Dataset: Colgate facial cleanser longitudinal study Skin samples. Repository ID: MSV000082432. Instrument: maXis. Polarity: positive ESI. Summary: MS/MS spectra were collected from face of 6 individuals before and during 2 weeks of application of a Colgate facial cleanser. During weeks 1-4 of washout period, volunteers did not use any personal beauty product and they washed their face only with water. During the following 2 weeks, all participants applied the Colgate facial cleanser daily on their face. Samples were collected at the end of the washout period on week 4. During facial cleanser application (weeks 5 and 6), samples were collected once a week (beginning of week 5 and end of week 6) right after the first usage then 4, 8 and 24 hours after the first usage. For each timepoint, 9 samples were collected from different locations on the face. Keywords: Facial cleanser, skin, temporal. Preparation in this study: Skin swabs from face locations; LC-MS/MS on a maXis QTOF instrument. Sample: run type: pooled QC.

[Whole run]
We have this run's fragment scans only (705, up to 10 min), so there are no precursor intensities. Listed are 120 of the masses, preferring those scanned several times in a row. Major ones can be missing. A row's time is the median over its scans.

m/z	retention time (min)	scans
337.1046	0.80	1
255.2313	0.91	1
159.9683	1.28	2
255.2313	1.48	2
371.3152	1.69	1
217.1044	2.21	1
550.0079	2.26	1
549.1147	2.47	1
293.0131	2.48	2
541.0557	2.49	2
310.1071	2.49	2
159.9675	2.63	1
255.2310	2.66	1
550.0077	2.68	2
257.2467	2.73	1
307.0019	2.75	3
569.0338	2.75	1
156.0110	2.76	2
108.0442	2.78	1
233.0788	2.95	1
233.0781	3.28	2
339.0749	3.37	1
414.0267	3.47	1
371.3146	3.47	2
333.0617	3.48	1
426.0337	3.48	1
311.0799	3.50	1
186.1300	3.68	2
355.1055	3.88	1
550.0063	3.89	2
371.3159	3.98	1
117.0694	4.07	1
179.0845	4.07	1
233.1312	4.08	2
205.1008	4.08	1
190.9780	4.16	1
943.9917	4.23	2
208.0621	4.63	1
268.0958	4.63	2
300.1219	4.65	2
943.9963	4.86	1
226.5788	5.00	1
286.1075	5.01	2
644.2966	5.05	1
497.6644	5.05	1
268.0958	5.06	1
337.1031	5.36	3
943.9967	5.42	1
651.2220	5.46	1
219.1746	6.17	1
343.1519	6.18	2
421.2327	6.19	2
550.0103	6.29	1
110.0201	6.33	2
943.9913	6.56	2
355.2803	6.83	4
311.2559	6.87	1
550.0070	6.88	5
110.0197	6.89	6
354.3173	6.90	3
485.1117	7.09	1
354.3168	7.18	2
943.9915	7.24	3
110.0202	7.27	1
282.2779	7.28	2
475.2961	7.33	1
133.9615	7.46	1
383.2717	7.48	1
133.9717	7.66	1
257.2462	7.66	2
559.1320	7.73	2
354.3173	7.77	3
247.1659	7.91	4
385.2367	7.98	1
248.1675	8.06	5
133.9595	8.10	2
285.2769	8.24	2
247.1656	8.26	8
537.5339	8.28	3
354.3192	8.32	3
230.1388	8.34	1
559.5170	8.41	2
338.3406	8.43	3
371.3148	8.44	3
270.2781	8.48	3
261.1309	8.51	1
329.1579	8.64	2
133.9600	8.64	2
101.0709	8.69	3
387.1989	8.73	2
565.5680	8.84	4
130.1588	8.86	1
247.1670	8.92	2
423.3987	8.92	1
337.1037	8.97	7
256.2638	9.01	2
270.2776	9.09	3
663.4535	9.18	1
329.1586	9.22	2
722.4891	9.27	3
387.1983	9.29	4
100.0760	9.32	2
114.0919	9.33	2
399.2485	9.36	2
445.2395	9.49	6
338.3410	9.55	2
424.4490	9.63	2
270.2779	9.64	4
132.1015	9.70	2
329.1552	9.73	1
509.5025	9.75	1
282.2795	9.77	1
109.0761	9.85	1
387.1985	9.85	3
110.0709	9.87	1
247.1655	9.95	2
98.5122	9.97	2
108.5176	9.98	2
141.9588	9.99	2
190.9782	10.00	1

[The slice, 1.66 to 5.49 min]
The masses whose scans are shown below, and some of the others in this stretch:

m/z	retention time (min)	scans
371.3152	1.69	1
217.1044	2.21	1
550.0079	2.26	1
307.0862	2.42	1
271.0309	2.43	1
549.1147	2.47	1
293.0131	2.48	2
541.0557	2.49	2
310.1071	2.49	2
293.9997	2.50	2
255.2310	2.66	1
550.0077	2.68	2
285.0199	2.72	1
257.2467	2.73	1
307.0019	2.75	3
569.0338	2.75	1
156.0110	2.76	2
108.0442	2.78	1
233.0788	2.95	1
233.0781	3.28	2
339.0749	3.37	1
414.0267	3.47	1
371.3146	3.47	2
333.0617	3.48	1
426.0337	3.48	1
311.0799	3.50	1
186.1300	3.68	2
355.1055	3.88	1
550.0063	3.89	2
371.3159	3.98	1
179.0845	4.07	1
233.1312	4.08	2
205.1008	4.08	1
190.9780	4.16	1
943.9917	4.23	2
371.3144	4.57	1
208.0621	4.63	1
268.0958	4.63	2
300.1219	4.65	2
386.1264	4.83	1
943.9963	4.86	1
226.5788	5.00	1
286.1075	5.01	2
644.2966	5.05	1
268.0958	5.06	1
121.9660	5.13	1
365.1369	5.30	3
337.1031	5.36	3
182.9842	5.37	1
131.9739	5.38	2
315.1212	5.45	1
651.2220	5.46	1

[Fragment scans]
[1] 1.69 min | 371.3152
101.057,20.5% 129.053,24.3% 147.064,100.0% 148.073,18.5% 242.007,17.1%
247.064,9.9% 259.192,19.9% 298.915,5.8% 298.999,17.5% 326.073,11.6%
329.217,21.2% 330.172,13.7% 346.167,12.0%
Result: Ion formula C22H43O4+; adduct and structure open. Confidence 0.96.
Fragment ions: 129.053 C6H9O3+; 147.064 C6H11O4+; 259.192 C14H27O4+ (loss of C8H16)

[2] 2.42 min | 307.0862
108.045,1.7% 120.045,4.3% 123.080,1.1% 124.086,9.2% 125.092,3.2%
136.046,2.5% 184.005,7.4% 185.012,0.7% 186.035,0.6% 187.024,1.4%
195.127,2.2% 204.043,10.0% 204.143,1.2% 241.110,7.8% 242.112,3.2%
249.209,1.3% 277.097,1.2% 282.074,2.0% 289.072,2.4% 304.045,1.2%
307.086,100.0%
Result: [M+H]+ of C13H14N4O3S; best candidate, uncertain: Cc1cc(C)nc(NS(=O)(=O)c2ccc(NC=O)cc2)n1. Confidence 0.67.
Ranked candidates for C13H14N4O3S [M+H]+: Cc1cc(C)nc(NS(=O)(=O)c2ccc(NC=O)cc2)n1 0.67; other 0.33
Fragment ions: 108.045 C6H6NO+ (loss of C7H9N3O2S); 120.045 C7H6NO+ (loss of C6H9N3O2S); 123.080 C8H11O+ (loss of C5H4N4O2S); 124.086 C6H10N3+ (loss of C7H5NO3S); 184.005 C7H6NO3S+ (loss of C6H9N3); 185.012 C5H5N4O2S+ (loss of C8H10O); 204.043 C6H10N3O3S+ (loss of C7H5N); 241.110 C13H13N4O+ (loss of H2O2S); 307.086 precursor

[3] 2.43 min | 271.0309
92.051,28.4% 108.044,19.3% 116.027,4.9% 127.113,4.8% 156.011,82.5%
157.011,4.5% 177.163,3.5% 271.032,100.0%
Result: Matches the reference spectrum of sulfamethizole. Formula C9H10N4O2S2, ion [M+H]+, structure Cc1nnc(NS(=O)(=O)c2ccc(N)cc2)s1.
Fragment ions: 108.044 C6H6NO+ (loss of C3H5N3OS2); 116.027 C3H6N3S+ (loss of C6H5NO2S); 156.011 C6H6NO2S+ (*S(=O)(=O)c1ccc(N)cc1); 271.032 precursor

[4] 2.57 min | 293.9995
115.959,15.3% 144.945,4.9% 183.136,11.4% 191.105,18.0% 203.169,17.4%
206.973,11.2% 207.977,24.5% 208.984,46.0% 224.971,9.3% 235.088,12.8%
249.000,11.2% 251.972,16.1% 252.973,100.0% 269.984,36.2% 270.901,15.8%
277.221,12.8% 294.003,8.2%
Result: Reads as inorganic or metal-containing ion. This scan alone may not settle the call. Confidence 0.78.

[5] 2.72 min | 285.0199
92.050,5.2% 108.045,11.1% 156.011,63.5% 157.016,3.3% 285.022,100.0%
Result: [M+H]+ of C10H9ClN4O2S, probably Sulfachloropyridazine, Nc1ccc(S(=O)(=O)Nc2ccc(Cl)nn2)cc1. Confidence 0.90. Class: Benzene and substituted derivatives.
Ranked candidates for C10H9ClN4O2S [M+H]+: Sulfachloropyridazine, Nc1ccc(S(=O)(=O)Nc2ccc(Cl)nn2)cc1 0.90; Sulfaclozine, Nc1ccc(S(=O)(=O)Nc2cncc(Cl)n2)cc1 0.04; other 0.06
Fragment ions: 92.050 C6H6N+ (*c1ccc(N)cc1); 108.045 C6H6NO+ (loss of C4H4ClN3OS); 156.011 C6H6NO2S+ (*S(=O)(=O)c1ccc(N)cc1); 285.022 precursor

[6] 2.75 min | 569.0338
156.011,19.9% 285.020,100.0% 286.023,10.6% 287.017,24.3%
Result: Appears at about the same time as scan 5, and together they fit one molecule, C10H9ClN4O2S, as [M+H]+ there and [2M+H]+ here. The ion is then C20H19Cl2N8O4S2+.

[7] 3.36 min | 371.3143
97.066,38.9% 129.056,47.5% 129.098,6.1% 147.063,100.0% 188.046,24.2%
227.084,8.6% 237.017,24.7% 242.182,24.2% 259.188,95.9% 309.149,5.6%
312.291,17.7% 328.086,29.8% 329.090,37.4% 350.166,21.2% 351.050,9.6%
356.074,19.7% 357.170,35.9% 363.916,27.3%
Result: Ion formula probably C22H43O4+. Much of the strong signal is not assigned to this ion.

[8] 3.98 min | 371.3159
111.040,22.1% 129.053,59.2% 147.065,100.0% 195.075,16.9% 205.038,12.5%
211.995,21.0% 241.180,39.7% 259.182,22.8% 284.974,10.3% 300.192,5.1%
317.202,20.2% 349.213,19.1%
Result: Ion formula probably C22H43O4+. The call may need more than this one scan. Much of the strong signal is not assigned to this ion.

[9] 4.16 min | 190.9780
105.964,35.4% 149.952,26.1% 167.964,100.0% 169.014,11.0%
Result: Reads as inorganic or metal-containing ion. Confidence 0.80.

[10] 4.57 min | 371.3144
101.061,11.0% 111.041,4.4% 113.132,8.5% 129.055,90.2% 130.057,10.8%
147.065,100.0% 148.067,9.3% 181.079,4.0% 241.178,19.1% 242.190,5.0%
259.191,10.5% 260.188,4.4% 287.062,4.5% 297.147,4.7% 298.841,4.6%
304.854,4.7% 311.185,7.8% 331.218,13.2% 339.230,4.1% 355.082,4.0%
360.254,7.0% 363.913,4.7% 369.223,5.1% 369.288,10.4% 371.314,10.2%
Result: Ion formula C22H43O4+; adduct and structure open. Confidence 0.99.
Fragment ions: 113.132 C8H17+; 129.055 C6H9O3+; 147.065 C6H11O4+; 241.178 C14H25O3+ (loss of C8H18O); 259.191 C14H27O4+ (loss of C8H16); 371.314 precursor

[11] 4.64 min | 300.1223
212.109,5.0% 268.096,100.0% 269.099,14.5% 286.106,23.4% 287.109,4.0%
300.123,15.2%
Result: Likely formula C17H17NO4 ([M+H]+, ion C17H18NO4+). Confidence 1.00.
Ranked candidates for C17H17NO4 [M+H]+: COC(=O)c1cc2cc3c4c(c2oc1=O)CCCN4CCC3 (in silico) 0.20; other 0.80
Fragment ions: 268.096 C16H14NO3+ (loss of CH4O); 286.106 C16H16NO4+ (loss of CH2); 300.123 precursor

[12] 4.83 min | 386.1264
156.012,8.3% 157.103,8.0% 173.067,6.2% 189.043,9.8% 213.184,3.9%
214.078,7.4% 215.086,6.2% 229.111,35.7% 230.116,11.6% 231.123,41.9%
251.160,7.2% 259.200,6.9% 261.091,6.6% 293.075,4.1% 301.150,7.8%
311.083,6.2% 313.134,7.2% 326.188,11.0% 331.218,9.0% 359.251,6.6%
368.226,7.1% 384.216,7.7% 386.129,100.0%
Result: Ion formula C18H20N5O3S+; adduct and structure open. This scan alone may not settle the call.

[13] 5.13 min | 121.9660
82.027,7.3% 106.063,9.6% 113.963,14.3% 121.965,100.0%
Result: Reads as inorganic or metal-containing ion. This scan alone may not settle the call. Confidence 0.77.

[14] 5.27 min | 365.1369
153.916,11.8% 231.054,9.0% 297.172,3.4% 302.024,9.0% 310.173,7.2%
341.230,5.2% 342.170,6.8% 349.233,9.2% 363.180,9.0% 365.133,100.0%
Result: Ion formula probably C20H22NaO5+. This ion alone may not settle the call.

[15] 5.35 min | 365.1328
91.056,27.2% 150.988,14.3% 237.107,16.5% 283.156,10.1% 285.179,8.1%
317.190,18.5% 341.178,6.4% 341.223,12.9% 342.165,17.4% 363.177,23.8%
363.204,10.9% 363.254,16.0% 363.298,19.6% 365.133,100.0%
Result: Ion formula probably C20H22NaO5+. This ion alone may not settle the call. Much of the strong signal is not assigned to this ion.

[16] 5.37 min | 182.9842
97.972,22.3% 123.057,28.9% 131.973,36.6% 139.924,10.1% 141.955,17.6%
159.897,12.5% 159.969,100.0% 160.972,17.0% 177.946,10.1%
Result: Reads as inorganic or metal-containing ion. Confidence 0.80.

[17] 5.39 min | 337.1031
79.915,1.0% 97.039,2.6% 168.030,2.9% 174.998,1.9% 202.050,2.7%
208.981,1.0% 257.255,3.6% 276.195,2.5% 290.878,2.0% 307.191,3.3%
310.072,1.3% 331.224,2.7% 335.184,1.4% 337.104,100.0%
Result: Ion formula probably C18H18NaO5+. This ion alone may not settle the call.

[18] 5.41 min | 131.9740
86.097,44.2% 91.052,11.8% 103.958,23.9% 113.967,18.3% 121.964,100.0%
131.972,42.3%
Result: Probably not a sample metabolite as such: iron adduct ion, FeC2H6NO2+. This scan alone may not settle the call. Confidence 0.92.

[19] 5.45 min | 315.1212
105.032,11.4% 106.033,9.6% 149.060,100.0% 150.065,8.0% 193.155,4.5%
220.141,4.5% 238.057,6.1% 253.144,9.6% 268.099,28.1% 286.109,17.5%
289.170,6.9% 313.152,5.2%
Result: Likely Diethylene glycol dibenzoate, O=C(OCCOCCOC(=O)c1ccccc1)c1ccccc1 or a close isomer (C18H18O5, [M+H]+). Confidence 0.78.
Ranked candidates for C18H18O5 [M+H]+: Diethylene glycol dibenzoate, O=C(OCCOCCOC(=O)c1ccccc1)c1ccccc1 0.49; other 0.51
Fragment ions: 105.032 C7H5O+; 149.060 C9H9O2+ (loss of C9H10O3)

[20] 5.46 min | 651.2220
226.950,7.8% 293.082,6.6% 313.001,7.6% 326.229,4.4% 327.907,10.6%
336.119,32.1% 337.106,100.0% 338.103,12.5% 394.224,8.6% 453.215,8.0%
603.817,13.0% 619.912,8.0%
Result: Ion formula probably C36H36NaO10+. This scan alone may not settle the call. Confidence 0.77.
Fragment ions: 453.215 C32H30NaO+ (loss of C4H6O9)

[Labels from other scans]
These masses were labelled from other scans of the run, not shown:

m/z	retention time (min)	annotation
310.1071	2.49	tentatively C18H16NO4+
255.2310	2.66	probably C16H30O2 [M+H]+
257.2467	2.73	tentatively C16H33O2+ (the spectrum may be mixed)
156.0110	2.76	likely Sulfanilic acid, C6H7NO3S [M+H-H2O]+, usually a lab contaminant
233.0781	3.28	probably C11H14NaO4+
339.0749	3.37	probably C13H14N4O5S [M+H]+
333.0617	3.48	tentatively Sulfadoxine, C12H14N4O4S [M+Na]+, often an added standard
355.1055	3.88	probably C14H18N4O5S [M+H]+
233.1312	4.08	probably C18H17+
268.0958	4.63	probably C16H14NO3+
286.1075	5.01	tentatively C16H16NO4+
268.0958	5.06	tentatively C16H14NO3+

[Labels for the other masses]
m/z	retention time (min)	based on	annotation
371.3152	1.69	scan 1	C22H43O4+
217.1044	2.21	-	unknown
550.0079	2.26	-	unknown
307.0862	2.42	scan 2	tentatively Cc1cc(C)nc(NS(=O)(=O)c2ccc(NC=O)cc2)n1, C13H14N4O3S [M+H]+
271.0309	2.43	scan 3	putatively sulfamethizole, C9H10N4O2S2 [M+H]+, often an added standard
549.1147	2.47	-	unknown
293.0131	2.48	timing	probably [M+Na]+ of the molecule that gives 271.0309 (putatively sulfamethizole), often an added standard
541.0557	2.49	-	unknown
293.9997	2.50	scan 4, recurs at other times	probably an inorganic or metal-containing ion (perhaps background, or a peak's tail)
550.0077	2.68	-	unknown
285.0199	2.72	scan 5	likely Sulfachloropyridazine, C10H9ClN4O2S [M+H]+, often an added standard
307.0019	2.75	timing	probably [M+Na]+ of the molecule that gives 285.0199 (likely Sulfachloropyridazine), often an added standard
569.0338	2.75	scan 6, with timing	probably [2M+H]+ of the molecule that gives 285.0199 (likely Sulfachloropyridazine), often an added standard
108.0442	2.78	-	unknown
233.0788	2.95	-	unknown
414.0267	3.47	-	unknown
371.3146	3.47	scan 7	tentatively C22H43O4+ (the spectrum may be mixed)
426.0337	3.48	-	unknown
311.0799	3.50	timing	probably [M+H]+ of the molecule that gives 333.0617 (tentatively Sulfadoxine), often an added standard
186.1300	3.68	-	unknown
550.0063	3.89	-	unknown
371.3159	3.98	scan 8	tentatively C22H43O4+ (the spectrum may be mixed)
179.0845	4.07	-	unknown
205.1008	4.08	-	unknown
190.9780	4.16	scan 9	probably an inorganic or metal-containing ion
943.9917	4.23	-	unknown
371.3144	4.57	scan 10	C22H43O4+
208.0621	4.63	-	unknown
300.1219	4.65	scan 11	probably C17H17NO4 [M+H]+
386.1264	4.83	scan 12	probably C18H20N5O3S+
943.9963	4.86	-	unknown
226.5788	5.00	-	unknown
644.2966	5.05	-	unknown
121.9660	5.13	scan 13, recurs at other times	probably an inorganic or metal-containing ion (perhaps background, or a peak's tail)
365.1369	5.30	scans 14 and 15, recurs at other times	tentatively C20H22NaO5+ (perhaps background, or a peak's tail)
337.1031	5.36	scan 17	tentatively C18H18NaO5+
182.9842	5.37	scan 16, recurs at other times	probably an inorganic or metal-containing ion (perhaps background, or a peak's tail)
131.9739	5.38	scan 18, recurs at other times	probably an iron adduct ion (perhaps background, or a peak's tail)
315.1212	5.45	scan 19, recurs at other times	likely Diethylene glycol dibenzoate or an isomer, C18H18O5 [M+H]+, usually a lab contaminant (perhaps background, or a peak's tail)
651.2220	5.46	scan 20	tentatively C36H36NaO10+

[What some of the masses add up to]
- At 2.43 min, 2 masses probably come from one molecule, putatively sulfamethizole (C9H10N4O2S2), often an added standard: 271.0309 [M+H]+ and 293.0131 [M+Na]+.
- At 2.72 min, 3 masses probably come from one molecule, likely Sulfachloropyridazine (C10H9ClN4O2S), often an added standard: 285.0199 [M+H]+, 307.0019 [M+Na]+ and 569.0338 [2M+H]+.
- At 3.48 min, 2 masses probably come from one molecule, tentatively Sulfadoxine (C12H14N4O4S), often an added standard: 333.0617 [M+Na]+ and 311.0799 [M+H]+.